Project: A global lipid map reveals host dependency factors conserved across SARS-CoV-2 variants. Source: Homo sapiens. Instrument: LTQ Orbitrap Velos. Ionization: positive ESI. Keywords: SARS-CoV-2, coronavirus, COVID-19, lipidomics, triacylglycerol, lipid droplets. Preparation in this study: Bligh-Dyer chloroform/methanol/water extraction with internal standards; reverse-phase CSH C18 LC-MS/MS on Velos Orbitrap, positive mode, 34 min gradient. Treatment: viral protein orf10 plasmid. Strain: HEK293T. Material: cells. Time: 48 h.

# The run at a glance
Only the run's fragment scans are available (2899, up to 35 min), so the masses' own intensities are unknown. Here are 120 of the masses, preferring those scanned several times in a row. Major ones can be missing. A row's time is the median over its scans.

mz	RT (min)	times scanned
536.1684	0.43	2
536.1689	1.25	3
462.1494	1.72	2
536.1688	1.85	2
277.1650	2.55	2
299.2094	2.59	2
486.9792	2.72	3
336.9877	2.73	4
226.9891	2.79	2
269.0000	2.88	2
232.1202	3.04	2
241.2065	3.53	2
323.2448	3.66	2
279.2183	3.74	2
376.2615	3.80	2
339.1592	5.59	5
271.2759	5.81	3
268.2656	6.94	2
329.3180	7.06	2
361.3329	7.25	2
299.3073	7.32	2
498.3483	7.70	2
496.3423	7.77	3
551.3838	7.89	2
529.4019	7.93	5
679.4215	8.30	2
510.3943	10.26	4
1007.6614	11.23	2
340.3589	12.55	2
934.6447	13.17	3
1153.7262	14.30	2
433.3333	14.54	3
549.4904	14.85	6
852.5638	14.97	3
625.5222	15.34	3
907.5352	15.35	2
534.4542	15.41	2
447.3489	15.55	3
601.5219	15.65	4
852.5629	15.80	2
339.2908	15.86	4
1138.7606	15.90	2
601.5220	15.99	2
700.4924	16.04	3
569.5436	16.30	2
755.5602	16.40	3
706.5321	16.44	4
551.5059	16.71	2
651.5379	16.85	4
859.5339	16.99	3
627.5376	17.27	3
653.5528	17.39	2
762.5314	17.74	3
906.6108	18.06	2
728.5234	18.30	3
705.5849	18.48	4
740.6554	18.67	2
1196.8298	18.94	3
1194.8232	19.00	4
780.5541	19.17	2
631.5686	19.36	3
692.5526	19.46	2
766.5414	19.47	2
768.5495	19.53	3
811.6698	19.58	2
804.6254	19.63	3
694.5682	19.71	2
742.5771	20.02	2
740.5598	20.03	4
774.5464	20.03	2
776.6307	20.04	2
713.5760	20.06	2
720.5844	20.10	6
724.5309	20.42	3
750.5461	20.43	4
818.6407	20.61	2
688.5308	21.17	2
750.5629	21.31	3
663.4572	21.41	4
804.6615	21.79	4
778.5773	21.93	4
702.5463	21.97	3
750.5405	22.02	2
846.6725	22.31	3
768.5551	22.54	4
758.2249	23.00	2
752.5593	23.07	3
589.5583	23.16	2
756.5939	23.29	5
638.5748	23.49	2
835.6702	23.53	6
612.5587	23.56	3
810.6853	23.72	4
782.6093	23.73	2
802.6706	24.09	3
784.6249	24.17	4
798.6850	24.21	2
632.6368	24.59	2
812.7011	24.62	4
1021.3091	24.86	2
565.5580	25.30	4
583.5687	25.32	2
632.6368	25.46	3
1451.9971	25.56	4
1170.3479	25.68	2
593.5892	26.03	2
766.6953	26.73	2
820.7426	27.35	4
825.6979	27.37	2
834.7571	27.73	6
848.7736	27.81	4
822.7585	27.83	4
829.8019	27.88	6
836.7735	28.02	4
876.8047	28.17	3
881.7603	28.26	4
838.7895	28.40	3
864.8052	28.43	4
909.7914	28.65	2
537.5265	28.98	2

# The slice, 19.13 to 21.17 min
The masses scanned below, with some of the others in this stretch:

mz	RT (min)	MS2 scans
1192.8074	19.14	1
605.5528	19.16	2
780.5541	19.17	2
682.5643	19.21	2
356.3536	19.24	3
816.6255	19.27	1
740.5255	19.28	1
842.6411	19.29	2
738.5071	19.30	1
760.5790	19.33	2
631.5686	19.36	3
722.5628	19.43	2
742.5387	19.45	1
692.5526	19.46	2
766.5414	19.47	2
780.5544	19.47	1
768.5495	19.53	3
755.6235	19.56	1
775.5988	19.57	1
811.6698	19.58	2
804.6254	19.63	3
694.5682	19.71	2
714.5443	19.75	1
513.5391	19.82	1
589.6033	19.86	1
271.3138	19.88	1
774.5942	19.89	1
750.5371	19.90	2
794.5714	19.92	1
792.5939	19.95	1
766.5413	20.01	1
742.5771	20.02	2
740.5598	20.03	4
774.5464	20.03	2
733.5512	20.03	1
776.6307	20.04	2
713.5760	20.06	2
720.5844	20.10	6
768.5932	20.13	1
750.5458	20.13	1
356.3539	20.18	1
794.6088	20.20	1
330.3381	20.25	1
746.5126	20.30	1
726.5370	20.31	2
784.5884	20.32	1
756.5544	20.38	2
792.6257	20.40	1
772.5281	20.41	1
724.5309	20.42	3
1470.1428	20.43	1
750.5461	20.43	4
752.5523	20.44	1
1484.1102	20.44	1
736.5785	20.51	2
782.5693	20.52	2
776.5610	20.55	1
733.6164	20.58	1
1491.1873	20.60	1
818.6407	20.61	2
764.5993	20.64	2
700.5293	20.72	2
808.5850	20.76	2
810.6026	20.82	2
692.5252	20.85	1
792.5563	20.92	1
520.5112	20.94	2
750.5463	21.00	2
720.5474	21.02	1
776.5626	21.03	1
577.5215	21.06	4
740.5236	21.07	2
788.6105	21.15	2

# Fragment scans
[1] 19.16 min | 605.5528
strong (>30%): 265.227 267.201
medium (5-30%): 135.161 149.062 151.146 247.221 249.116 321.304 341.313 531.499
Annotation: Tentative composition C39H73O4+. This scan alone may not settle the call. Much of the strong signal is not assigned to this ion.

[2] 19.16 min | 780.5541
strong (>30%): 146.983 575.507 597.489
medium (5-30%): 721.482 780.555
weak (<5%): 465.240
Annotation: Likely formula C42H80NO8P ([M+Na]+, ion C42H80NNaO8P+). Confidence 0.83.
Fragment ions:
- 780.555 C42H80NNaO8P+ (precursor)
- 721.482 C39H71NaO8P+ loss of C3H9N
- 575.507 C37H67O4+
- 146.983 C2H5NaO4P+

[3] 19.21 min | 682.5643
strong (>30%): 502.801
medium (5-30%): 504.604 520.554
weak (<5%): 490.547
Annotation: Likely inorganic or metal-containing ion. Confidence 0.65.

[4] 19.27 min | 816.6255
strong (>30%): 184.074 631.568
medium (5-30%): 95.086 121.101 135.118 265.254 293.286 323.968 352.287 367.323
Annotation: By mass alone: 135.118 C10H15+, 121.101 C9H13+, 95.086 C7H11+.

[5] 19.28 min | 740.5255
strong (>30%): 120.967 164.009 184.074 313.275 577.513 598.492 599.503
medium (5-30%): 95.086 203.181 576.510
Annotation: Ion formula C41H75NO8P+; adduct and structure open.

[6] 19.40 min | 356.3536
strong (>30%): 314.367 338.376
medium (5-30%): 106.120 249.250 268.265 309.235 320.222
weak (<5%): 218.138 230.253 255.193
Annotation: Tentative composition C22H46NO2+. Much of the strong signal is not assigned to this ion.

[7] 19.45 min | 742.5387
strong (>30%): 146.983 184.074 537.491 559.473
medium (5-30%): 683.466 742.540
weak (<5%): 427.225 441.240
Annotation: Probably PC 31:0, C39H78NO8P, as [M+Na]+. Confidence 0.82.
Fragment ions:
- 742.540 C39H78NNaO8P+ (precursor)
- 683.466 C36H69NaO8P+ loss of C3H9N
- 559.473 C34H64NaO4+
- 537.491 C34H65O4+
- 146.983 C2H5NaO4P+

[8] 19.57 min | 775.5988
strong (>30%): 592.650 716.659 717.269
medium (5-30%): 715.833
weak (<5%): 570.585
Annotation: Tentative composition C42H84N2O8P+. This scan alone may not settle the call. Much of the strong signal is not assigned to this ion.

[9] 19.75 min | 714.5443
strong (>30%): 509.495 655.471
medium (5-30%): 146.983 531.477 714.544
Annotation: Probably PC O-30:0, C38H78NO7P, as [M+Na]+. Confidence 0.89.
Fragment ions:
- 714.544 C38H78NNaO7P+ (precursor)
- 655.471 C35H69NaO7P+ loss of C3H9N
- 531.477 C33H64NaO3+
- 509.495 C33H65O3+
- 146.983 C2H5NaO4P+

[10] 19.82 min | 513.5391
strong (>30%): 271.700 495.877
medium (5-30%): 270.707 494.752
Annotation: Likely inorganic or metal-containing ion. Confidence 0.65.

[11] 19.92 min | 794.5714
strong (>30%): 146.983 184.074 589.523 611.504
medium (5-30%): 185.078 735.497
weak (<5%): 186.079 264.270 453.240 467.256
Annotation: Tentative composition C43H82NNaO8P+. Confidence 0.67. Likely class: Glycerophospholipids.
Fragment ions:
- 735.497 C40H73NaO8P+ loss of C3H9N
- 589.523 C38H69O4+
- 146.983 C2H5NaO4P+

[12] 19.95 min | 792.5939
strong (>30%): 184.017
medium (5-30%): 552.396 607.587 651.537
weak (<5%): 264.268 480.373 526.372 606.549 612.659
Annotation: A weak lead: PC O-38:6, C46H82NO7P, [M+H]+. Confidence 0.51.
Fragment ions:
- 552.396 C32H57O5P+•
- 184.017 C7H7NO3P+

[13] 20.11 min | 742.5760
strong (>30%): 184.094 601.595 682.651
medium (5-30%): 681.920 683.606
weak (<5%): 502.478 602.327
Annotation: Tentative composition C42H81NO7P+. This scan alone may not settle the call.

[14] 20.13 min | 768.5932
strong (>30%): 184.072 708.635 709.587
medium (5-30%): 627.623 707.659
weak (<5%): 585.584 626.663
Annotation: Tentative composition C44H83NO7P+.

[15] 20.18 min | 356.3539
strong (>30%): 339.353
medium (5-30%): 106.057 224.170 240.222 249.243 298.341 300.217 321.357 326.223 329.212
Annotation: Tentative composition C22H46NO2+. Much of the strong signal is not assigned to this ion.

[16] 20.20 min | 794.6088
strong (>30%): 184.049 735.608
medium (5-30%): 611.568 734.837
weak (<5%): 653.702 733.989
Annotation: Tentative composition C46H85NO7P+. This scan alone may not settle the call.

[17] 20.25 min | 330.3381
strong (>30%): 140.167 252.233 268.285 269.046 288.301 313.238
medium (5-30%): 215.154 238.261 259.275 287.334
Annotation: Tentative composition C20H44NO2+. This scan alone may not settle the call. Much of the strong signal is not assigned to this ion.

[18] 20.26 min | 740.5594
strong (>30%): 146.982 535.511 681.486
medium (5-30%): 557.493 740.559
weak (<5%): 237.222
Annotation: A weak lead: PC O-32:1, C40H80NO7P, [M+Na]+. Confidence 0.55.
Fragment ions:
- 740.559 C40H80NNaO7P+ (precursor)
- 681.486 C37H71NaO7P+ loss of C3H9N
- 557.493 C35H66NaO3+
- 535.511 C35H67O3+
- 146.982 C2H5NaO4P+

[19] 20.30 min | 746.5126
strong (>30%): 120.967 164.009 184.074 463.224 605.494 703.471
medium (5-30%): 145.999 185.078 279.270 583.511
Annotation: Tentative composition C41H74NNaO7P+. Confidence 0.71. Likely class: Glycerophospholipids. This scan alone may not settle the call.
Fragment ions:
- 703.471 C39H69NaO7P+ loss of C2H5N
- 583.511 C39H67O3+
- 463.224 C23H37NaO6P+
- 279.270 C19H35O+
- 164.009 C2H8NNaO4P+
- 145.999 C2H6NNaO3P+

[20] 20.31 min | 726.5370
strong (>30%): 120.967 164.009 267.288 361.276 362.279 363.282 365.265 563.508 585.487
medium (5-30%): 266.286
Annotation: Tentative composition C41H75NO7P+. What was isolated is the M+2 isotope of that ion.

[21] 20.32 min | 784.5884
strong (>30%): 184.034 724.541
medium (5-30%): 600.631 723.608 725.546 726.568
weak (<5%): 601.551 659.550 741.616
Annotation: Tentative composition C44H83NO8P+. This scan alone may not settle the call.

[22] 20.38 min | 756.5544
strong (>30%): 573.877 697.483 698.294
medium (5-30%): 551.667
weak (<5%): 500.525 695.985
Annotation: Tentative composition C40H80NNaO8P+. Much of the strong signal is not assigned to this ion.

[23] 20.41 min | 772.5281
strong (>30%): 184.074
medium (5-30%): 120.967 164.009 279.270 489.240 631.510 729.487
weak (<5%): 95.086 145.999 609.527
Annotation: Tentative composition C43H76NNaO7P+. Confidence 0.76. Likely class: Glycerophospholipids.
Fragment ions:
- 729.487 C41H71NaO7P+ loss of C2H5N
- 609.527 C41H69O3+
- 489.240 C25H39NaO6P+
- 279.270 C19H35O+
- 164.009 C2H8NNaO4P+
- 145.999 C2H6NNaO3P+
- 95.086 C7H11+

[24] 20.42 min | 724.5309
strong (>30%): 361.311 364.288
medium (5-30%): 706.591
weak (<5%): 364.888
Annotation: Ion formula C41H75NO7P+; adduct and structure open. This scan alone may not settle the call.

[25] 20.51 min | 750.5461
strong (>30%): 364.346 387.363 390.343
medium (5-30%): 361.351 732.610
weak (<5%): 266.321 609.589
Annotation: Tentative composition C43H77NO7P+. This scan alone may not settle the call. Much of the strong signal is not assigned to this ion.

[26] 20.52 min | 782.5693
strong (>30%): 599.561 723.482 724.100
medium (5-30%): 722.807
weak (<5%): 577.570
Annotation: Ion formula C42H82NNaO8P+; adduct and structure open. This scan alone may not settle the call.

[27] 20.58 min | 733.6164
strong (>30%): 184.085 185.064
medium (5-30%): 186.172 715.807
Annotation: Tentative composition C41H84N2O6P+. What was isolated is the M+2 isotope of that ion. Confidence 0.66.

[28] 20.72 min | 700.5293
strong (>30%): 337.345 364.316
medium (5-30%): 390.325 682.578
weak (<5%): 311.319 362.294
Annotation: Tentative composition C39H75NO7P+. This scan alone may not settle the call.

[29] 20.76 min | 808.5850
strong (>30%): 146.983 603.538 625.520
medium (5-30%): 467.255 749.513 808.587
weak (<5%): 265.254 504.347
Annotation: Ion formula C44H84NNaO8P+; adduct and structure open. Confidence 0.95. Likely class: Glycerophospholipids.
Fragment ions:
- 808.587 C44H84NNaO8P+ (precursor)
- 749.513 C41H75NaO8P+ loss of C3H9N
- 603.538 C39H71O4+
- 467.255 C23H41NaO6P+
- 265.254 C18H33O+
- 146.983 C2H5NaO4P+

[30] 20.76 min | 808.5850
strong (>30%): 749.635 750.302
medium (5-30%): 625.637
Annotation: Ion formula C44H84NNaO8P+; adduct and structure open. This scan alone may not settle the call. Much of the strong signal is not assigned to this ion.

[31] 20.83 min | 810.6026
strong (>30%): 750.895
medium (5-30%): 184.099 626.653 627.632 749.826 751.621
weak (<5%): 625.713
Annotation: Ion formula C46H85NO8P+; adduct and structure open. This scan alone may not settle the call. Much of the strong signal is not assigned to this ion.

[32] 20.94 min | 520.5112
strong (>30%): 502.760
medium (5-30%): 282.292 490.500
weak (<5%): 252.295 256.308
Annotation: Tentative composition C34H66NO2+. This scan alone may not settle the call. Much of the strong signal is not assigned to this ion.

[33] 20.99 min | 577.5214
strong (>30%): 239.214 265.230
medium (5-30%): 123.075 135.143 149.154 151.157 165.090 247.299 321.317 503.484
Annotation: Ion formula C37H69O4+; adduct and structure open. This scan alone may not settle the call. Much of the strong signal is not assigned to this ion.

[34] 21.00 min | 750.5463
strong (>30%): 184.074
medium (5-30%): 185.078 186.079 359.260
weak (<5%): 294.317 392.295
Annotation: Tentative composition C43H77NO7P+. Confidence 0.82. Likely class: Glycerophospholipids.
Fragment ions:
- 359.260 C23H35O3+
- 184.074 C5H15NO4P+

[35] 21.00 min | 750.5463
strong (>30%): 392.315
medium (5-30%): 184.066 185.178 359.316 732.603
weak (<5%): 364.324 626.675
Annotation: Tentative composition C43H77NO7P+.

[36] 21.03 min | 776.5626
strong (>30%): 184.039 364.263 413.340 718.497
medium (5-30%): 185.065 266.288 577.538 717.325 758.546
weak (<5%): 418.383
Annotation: Tentative composition C45H79NO7P+.
Fragment ions:
- 718.497 C42H71O7P+•
- 577.538 C41H69O+
- 364.263 C18H39NO4P+
- 184.039 C4H11NO5P+

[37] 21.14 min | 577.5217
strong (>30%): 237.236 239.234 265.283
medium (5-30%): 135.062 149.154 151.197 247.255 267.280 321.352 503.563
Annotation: Tentative composition C37H69O4+. This scan alone may not settle the call. Much of the strong signal is not assigned to this ion.

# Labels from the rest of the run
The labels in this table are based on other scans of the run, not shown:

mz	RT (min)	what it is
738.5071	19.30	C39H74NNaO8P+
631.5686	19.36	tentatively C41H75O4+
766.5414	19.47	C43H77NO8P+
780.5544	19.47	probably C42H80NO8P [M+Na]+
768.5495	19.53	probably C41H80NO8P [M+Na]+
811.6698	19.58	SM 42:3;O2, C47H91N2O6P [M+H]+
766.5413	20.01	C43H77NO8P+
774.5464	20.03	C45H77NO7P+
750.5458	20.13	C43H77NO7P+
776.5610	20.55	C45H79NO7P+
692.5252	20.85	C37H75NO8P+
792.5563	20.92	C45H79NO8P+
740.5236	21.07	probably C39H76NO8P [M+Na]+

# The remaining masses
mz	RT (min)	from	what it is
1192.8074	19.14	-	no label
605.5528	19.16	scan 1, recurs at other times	tentatively C39H73O4+ (the spectrum may be mixed) (perhaps background, or a peak's tail)
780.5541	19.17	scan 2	probably C42H80NO8P [M+Na]+
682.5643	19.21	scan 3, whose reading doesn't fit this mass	no label
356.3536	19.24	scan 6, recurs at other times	tentatively C22H46NO2+ (the spectrum may be mixed) (perhaps background, or a peak's tail)
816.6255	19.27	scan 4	no label
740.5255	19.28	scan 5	probably C41H75NO8P+
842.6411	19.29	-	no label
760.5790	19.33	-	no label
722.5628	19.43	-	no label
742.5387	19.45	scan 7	likely PC 31:0, C39H78NO8P [M+Na]+
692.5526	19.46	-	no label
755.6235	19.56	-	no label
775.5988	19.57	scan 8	tentatively C42H84N2O8P+ (the spectrum may be mixed)
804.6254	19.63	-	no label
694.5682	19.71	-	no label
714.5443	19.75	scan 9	likely PC O-30:0, C38H78NO7P [M+Na]+
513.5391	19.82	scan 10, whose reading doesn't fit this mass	no label
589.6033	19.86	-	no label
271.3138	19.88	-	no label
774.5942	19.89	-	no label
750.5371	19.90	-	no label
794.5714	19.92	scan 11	tentatively C43H82NNaO8P+
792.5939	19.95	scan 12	tentatively PC O-38:6, C46H82NO7P [M+H]+
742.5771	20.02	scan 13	tentatively C42H81NO7P+
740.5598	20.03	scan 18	tentatively PC O-32:1, C40H80NO7P [M+Na]+
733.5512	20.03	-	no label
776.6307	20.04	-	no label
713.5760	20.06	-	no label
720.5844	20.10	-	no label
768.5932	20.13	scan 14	tentatively C44H83NO7P+
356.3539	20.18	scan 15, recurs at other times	tentatively C22H46NO2+ (the spectrum may be mixed) (perhaps background, or a peak's tail)
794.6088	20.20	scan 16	tentatively C46H85NO7P+
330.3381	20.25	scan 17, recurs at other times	tentatively C20H44NO2+ (the spectrum may be mixed) (perhaps background, or a peak's tail)
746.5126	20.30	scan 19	tentatively C41H74NNaO7P+
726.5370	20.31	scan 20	perhaps an isotope peak of C41H75NO7P+
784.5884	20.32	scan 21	tentatively C44H83NO8P+
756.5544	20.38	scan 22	tentatively C40H80NNaO8P+ (the spectrum may be mixed)
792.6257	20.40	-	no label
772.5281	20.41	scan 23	tentatively C43H76NNaO7P+
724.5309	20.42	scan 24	probably C41H75NO7P+
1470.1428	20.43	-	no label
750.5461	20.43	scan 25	tentatively C43H77NO7P+ (the spectrum may be mixed)
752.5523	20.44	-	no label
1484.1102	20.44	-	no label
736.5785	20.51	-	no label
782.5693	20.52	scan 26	probably C42H82NNaO8P+
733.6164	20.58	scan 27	perhaps an isotope peak of C41H84N2O6P+
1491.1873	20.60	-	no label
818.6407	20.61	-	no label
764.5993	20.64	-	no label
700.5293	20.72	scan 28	tentatively C39H75NO7P+
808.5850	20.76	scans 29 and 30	C44H84NNaO8P+
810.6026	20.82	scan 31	probably C46H85NO8P+ (the spectrum may be mixed)
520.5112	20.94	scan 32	tentatively C34H66NO2+ (the spectrum may be mixed)
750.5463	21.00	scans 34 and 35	tentatively C43H77NO7P+
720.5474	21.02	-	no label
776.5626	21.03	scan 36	tentatively C45H79NO7P+
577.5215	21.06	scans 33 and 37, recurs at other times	probably C37H69O4+ (the spectrum may be mixed) (perhaps background, or a peak's tail)
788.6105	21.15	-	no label